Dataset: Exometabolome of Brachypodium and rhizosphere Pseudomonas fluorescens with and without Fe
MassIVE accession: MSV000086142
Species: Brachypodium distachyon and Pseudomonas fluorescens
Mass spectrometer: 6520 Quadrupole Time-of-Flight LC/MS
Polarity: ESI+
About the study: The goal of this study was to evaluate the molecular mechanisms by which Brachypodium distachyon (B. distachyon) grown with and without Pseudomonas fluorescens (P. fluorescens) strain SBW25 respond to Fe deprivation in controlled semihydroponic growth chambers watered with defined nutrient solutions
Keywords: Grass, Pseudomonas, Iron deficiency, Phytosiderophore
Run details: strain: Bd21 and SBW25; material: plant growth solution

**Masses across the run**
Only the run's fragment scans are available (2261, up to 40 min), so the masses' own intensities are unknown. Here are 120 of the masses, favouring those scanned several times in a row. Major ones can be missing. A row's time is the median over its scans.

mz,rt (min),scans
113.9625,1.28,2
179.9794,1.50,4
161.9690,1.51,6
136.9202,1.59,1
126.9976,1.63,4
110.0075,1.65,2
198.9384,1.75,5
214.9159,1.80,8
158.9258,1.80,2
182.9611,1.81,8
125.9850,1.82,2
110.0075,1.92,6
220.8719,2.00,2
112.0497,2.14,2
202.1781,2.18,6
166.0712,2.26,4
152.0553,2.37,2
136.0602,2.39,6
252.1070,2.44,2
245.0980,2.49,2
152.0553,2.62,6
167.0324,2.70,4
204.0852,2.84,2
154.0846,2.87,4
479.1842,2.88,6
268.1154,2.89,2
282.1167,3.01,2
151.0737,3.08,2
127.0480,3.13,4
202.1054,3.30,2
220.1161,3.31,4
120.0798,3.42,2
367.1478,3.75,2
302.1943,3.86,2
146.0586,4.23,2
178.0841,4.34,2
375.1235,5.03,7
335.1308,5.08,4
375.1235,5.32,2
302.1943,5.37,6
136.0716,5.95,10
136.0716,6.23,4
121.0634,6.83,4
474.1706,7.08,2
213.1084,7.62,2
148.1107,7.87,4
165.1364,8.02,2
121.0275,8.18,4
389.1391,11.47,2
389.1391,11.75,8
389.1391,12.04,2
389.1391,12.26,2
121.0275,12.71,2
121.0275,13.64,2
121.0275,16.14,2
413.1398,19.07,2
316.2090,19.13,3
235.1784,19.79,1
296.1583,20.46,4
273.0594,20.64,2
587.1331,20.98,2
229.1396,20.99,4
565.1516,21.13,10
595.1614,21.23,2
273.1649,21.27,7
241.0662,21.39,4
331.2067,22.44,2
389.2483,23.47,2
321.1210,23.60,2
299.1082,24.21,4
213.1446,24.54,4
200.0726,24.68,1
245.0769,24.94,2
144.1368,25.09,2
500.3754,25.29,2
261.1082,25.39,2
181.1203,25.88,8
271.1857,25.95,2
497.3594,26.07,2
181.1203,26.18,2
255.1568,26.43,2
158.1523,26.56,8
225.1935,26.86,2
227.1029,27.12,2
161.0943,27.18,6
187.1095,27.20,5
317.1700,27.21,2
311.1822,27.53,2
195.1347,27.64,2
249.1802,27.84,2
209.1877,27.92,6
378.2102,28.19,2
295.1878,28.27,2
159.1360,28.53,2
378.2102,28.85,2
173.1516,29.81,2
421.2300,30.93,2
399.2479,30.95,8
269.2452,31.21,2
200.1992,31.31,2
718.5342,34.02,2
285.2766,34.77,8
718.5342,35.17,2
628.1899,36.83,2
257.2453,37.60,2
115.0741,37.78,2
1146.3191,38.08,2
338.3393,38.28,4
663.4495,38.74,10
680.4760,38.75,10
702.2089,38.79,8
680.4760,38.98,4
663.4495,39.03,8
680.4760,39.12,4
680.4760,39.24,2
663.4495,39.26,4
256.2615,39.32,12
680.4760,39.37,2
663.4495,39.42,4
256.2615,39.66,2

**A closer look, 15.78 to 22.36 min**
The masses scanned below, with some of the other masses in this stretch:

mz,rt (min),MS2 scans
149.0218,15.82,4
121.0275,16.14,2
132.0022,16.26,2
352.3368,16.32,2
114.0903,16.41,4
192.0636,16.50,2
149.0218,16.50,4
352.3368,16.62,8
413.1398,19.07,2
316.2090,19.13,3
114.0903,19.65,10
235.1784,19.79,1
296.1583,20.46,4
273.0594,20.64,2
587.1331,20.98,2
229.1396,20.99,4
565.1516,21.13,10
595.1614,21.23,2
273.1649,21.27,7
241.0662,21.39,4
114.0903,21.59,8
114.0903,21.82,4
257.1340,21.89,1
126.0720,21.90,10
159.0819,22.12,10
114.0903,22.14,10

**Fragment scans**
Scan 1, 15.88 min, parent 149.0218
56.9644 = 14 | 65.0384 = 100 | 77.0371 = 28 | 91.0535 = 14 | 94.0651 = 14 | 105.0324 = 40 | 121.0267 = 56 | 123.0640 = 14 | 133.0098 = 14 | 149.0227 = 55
The ion is C8H5O3+.
Fragment ions: 149.0227: C8H5O3+ precursor; 121.0267: C7H5O2+ loss of CO; 105.0324: C7H5O+ loss of CO2; 77.0371: C6H5+ loss of C2O3; 65.0384: C5H5+ loss of C3O3

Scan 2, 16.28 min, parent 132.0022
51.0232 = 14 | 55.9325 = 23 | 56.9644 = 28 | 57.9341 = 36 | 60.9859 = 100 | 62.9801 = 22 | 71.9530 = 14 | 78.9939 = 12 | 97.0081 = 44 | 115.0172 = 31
Likely inorganic or metal-containing ion. This scan alone may not settle the call.

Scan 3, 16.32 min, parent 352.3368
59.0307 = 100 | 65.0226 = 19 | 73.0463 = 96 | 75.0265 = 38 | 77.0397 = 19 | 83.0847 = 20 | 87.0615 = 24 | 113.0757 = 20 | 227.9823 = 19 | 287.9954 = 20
Fragments with one fitting formula: 83.0847 C6H11+. No formula scored well. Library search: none.

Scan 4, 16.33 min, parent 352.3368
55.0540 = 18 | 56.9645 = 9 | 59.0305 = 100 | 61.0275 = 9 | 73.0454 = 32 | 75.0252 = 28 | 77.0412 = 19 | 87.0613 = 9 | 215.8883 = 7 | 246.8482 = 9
Fragments with one fitting formula: 61.0275 C2H5O2+, 55.0540 C4H7+. No formula scored well. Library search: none.

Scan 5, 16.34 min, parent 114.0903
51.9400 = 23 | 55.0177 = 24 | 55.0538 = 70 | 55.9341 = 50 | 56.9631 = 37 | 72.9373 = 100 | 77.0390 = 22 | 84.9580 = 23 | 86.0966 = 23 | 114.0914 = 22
The ion is C6H12NO+. This scan alone may not settle the call. Much of the strong signal is not assigned to this ion.

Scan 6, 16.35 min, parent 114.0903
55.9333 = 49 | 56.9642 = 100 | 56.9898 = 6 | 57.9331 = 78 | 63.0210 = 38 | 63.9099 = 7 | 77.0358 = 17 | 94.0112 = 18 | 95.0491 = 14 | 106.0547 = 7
Best ion formula, uncertain: C6H12NO+. Much of the strong signal is not assigned to this ion.

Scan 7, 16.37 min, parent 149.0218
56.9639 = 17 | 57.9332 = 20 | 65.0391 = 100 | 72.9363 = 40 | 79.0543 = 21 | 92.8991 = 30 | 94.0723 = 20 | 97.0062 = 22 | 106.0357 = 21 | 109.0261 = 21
Best ion formula, uncertain: C8H5O3+. Much of the strong signal is not assigned to this ion.

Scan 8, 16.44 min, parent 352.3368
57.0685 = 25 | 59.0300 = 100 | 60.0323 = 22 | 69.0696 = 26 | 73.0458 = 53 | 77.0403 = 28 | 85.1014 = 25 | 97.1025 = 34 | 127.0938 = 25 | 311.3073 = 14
Fragments with one fitting formula: 85.1014 C6H13+, 69.0696 C5H9+, 57.0685 C4H9+. No formula scored well. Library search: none.

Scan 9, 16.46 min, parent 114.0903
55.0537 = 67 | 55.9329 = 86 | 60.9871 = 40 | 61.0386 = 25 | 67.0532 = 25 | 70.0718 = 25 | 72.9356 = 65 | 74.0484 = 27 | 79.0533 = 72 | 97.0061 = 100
The ion is C6H12NO+. Much of the strong signal is not assigned to this ion.

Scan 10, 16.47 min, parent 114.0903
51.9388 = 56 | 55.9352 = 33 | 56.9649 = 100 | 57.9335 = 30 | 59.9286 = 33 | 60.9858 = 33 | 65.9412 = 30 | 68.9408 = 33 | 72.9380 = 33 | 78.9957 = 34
Likely inorganic or metal-containing ion.

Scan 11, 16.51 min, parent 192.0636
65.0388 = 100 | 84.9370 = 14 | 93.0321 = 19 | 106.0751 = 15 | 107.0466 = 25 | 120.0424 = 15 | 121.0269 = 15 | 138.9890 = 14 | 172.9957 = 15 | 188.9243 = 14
Ion C10H10NO3+, likely [M+H]+ of C10H9NO3; structure open.
Ranked candidates for C10H9NO3 [M+H]+: OCc1cc(-c2ccccc2O)on1 (in silico) (0.11); not listed (0.89)
Fragment ions: 121.0269: C7H5O2+ loss of C3H5NO; 120.0424: C7H6NO+ loss of C3H4O2; 93.0321: C6H5O+ loss of C4H5NO2; 65.0388: C5H5+

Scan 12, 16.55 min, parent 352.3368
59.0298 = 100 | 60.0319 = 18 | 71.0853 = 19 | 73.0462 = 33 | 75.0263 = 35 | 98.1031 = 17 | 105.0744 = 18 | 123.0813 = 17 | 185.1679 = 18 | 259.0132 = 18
Fragments with one fitting formula: 71.0853 C5H11+. No formula scored well. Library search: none.

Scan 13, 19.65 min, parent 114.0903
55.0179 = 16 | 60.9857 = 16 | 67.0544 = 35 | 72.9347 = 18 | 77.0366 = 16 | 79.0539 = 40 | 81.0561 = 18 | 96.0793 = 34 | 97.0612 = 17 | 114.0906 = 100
The ion is C6H12NO+.
Fragment ions: 114.0906: C6H12NO+ precursor; 96.0793: C6H10N+ loss of H2O; 79.0539: C6H7+ loss of H2O + NH3; 67.0544: C5H7+ loss of CH5NO; 55.0179: C3H3O+ loss of C3H9N

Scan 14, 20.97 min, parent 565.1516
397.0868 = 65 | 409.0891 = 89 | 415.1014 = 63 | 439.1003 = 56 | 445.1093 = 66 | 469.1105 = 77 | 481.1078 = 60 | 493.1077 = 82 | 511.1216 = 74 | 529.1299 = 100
Level 3: C26H28O14 | [M+H]+ | Isoschaftoside or isomer | O=c1cc(-c2ccc(O)cc2)oc2c(C3OC(CO)C(O)C(O)C3O)c(O)c(C3OCC(O)C(O)C3O)c(O)c12 The isomer Schaftoside (O=c1cc(-c2ccc(O)cc2)oc2c(C3OCC(O)C(O)C3O)c(O)c(C3OC(CO)C(O)C(O)C3O)c(O)c12) fits about as well.
Fragment ions: 529.1299: C26H25O12+ loss of 2 H2O; 511.1216: C26H23O11+ loss of 3 H2O; 493.1077: C26H21O10+; 481.1078: C25H21O10+; 469.1105: C24H21O10+; 445.1093: C22H21O10+; 439.1003: C23H19O9+; 415.1014: C21H19O9+; 397.0868: C21H17O8+

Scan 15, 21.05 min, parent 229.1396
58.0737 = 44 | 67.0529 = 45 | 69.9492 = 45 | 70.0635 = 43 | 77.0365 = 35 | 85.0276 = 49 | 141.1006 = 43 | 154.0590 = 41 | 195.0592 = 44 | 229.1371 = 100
No formula scored well. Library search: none.

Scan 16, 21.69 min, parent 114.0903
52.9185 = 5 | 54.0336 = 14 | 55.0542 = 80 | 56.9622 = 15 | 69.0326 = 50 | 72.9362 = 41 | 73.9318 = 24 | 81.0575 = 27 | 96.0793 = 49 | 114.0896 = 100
Ion C6H12NO+, likely [M+H]+ of C6H11NO; structure open.
Ranked candidates for C6H11NO [M+H]+: Cyclohexanone oxime, ON=C1CCCCC1 (0.10); not listed (0.90)
Fragment ions: 114.0896: C6H12NO+ precursor; 96.0793: C6H10N+ loss of H2O; 69.0326: C4H5O+ loss of C2H7N; 55.0542: C4H7+ loss of C2H5NO; 54.0336: C3H4N+ loss of C3H8O

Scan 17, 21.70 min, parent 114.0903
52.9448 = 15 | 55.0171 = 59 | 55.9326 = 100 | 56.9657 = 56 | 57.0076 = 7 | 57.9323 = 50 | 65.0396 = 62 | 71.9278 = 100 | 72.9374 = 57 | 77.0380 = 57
Best ion formula, uncertain: C6H12NO+. Much of the strong signal is not assigned to this ion.

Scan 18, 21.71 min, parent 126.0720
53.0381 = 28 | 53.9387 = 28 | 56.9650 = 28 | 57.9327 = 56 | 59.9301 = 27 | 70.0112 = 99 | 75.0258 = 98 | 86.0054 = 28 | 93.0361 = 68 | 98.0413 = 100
Likely inorganic or metal-containing ion. This scan alone may not settle the call.

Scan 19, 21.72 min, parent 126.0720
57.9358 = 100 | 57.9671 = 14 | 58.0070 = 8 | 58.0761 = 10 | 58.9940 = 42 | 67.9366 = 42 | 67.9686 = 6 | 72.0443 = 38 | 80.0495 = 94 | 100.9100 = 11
No formula scored well. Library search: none.

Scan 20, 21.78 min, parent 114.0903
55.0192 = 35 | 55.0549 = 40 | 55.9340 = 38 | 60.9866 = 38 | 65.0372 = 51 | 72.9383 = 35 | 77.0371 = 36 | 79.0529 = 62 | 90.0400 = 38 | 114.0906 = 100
The ion is C6H12NO+.

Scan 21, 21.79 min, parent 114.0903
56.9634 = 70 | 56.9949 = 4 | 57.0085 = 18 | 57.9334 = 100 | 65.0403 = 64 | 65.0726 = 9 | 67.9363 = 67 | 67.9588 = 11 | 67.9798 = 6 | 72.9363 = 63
Best ion formula, uncertain: C6H12NO+. Much of the strong signal is not assigned to this ion.

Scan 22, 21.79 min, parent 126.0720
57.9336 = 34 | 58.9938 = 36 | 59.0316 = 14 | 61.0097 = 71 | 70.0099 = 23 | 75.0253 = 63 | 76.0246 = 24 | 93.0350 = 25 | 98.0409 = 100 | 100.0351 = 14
Likely inorganic or metal-containing ion. This scan alone may not settle the call.

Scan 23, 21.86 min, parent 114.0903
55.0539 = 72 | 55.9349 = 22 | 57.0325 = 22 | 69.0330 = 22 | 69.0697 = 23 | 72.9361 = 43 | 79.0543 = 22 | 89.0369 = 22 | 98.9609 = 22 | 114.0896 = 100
Ion C6H12NO+, likely [M+H]+ of C6H11NO; structure open.

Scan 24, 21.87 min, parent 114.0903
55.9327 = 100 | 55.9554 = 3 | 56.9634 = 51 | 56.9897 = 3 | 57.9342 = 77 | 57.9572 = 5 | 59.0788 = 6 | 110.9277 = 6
Likely inorganic or metal-containing ion.

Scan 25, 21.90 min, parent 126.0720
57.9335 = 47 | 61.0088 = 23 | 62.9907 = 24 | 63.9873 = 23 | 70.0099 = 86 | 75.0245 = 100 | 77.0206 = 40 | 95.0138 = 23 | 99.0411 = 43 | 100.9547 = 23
Likely inorganic or metal-containing ion. This scan alone may not settle the call.

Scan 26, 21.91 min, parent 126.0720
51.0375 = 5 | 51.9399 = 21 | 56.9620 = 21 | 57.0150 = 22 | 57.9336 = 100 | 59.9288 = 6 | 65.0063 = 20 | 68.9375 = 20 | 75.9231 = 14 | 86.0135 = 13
Likely inorganic or metal-containing ion. This scan alone may not settle the call.

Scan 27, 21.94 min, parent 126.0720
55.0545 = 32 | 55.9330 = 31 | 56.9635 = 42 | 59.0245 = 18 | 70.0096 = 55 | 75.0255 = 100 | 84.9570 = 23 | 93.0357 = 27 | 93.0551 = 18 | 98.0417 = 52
Likely inorganic or metal-containing ion. This scan alone may not settle the call.

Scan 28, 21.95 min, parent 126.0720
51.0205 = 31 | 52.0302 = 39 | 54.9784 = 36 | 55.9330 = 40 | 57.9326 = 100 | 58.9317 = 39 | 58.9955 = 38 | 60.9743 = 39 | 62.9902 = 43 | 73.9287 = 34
Likely inorganic or metal-containing ion. This scan alone may not settle the call.

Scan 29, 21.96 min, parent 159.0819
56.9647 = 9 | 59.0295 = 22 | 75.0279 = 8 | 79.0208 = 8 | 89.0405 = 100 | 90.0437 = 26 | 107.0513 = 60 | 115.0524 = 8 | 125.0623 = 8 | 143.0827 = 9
Tentative formulas, best first: C8H15OS+, score 0.10. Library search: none.

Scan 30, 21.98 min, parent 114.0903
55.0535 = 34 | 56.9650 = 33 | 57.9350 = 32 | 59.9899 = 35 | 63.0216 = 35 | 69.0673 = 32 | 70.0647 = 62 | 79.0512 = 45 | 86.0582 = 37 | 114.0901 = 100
Ion C6H12NO+, likely [M+H]+ of C6H11NO; structure open. Much of the strong signal is not assigned to this ion.

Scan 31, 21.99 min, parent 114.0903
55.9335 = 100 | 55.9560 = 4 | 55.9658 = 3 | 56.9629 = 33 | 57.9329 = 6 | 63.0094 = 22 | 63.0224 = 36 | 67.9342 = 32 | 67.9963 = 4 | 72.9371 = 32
Likely inorganic or metal-containing ion.

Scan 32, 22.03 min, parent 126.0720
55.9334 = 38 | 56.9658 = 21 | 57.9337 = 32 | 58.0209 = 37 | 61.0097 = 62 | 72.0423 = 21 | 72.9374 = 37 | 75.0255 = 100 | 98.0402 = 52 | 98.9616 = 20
Likely inorganic or metal-containing ion. This scan alone may not settle the call.

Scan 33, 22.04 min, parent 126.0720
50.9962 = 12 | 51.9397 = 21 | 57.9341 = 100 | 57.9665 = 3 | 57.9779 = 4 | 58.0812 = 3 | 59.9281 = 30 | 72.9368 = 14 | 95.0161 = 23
Likely inorganic or metal-containing ion. This scan alone may not settle the call.

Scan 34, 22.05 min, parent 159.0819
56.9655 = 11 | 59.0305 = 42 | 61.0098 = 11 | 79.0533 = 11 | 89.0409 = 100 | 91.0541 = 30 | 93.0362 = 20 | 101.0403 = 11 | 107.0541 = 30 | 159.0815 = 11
Fragments with one fitting formula: 91.0541 C7H7+. No formula scored well. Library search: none.

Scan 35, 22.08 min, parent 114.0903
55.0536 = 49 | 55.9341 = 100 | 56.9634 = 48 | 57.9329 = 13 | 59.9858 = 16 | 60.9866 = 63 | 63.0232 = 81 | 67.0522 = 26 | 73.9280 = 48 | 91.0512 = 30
The ion is C6H12NO+. Much of the strong signal is not assigned to this ion.

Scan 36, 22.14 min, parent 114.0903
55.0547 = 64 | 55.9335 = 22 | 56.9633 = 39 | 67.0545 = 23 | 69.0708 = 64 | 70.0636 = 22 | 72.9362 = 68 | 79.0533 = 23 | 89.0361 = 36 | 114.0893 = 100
The ion is C6H12NO+. This scan alone may not settle the call.

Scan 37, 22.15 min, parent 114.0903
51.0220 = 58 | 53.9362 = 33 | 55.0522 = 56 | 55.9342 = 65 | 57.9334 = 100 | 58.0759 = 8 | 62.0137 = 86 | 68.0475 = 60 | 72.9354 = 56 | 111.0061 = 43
The ion is C6H12NO+. Much of the strong signal is not assigned to this ion.

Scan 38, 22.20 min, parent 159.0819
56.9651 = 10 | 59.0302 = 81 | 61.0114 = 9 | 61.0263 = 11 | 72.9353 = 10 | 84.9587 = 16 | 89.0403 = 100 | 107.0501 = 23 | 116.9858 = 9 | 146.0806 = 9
No formula scored well. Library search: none.

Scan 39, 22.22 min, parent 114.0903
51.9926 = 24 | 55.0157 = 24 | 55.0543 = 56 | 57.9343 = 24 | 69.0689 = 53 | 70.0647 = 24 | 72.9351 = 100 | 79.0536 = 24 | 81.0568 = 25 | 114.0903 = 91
Ion C6H12NO+, likely [M+H]+ of C6H11NO; structure open.
Ranked candidates for C6H11NO [M+H]+: Caprolactam, OC1=NCCCCC1 (0.11); not listed (0.89)
Fragment ions: 114.0903: C6H12NO+ precursor; 79.0536: C6H7+ loss of H2O + NH3; 70.0647: C4H8N+ loss of C2H4O; 69.0689: C5H9+ loss of CH3NO; 55.0543: C4H7+ loss of C2H5NO

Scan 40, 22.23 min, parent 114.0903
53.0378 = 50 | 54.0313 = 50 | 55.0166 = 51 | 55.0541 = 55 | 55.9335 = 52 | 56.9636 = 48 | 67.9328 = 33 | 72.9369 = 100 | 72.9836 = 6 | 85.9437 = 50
The ion is C6H12NO+. Much of the strong signal is not assigned to this ion.

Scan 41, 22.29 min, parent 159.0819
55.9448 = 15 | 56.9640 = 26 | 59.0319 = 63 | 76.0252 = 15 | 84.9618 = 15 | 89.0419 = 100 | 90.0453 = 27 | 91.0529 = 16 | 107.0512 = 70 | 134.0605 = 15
No formula scored well. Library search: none.

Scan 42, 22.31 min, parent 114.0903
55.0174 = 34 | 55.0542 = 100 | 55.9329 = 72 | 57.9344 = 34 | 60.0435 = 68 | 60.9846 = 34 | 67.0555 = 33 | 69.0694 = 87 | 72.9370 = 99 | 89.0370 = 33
Ion C6H12NO+, likely [M+H]+ of C6H11NO; structure open. Much of the strong signal is not assigned to this ion.

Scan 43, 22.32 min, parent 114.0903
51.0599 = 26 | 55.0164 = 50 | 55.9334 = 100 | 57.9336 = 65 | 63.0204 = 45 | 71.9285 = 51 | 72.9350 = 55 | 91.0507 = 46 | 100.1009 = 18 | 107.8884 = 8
Likely inorganic or metal-containing ion.

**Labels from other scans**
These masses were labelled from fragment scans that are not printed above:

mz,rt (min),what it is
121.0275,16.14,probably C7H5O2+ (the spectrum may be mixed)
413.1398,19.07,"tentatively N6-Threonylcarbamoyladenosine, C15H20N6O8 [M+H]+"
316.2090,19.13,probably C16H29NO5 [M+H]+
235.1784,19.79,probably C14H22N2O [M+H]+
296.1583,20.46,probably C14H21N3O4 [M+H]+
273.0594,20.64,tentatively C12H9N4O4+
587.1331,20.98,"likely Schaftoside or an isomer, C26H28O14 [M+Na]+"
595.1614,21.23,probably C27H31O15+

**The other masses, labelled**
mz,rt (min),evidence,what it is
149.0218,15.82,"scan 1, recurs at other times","C8H5O3+ (perhaps background, or a peak's tail)"
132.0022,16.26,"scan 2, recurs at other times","probably an inorganic or metal-containing ion (perhaps background, or a peak's tail)"
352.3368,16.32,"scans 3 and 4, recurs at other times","unknown (perhaps background, or a peak's tail)"
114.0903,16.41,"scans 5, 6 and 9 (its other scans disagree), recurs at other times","probably C6H12NO+ (the spectrum may be mixed) (perhaps background, or a peak's tail)"
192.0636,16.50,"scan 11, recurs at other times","probably C10H9NO3 [M+H]+ (perhaps background, or a peak's tail)"
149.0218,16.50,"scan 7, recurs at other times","tentatively C8H5O3+ (the spectrum may be mixed) (perhaps background, or a peak's tail)"
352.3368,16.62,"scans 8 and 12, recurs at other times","unknown (perhaps background, or a peak's tail)"
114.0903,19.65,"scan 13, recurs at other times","C6H12NO+ (perhaps background, or a peak's tail)"
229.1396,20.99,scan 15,unknown
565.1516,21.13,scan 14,"tentatively Isoschaftoside or an isomer, C26H28O14 [M+H]+"
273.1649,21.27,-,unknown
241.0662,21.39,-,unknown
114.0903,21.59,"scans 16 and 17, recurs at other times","probably C6H11NO [M+H]+ (perhaps background, or a peak's tail)"
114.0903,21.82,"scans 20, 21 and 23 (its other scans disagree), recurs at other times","probably C6H11NO [M+H]+ (perhaps background, or a peak's tail)"
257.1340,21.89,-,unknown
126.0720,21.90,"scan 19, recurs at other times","unknown (perhaps background, or a peak's tail)"
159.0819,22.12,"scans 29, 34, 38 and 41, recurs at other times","unknown (perhaps background, or a peak's tail)"
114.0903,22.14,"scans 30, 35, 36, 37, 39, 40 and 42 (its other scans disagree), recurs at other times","probably C6H11NO [M+H]+ (the spectrum may be mixed) (perhaps background, or a peak's tail)"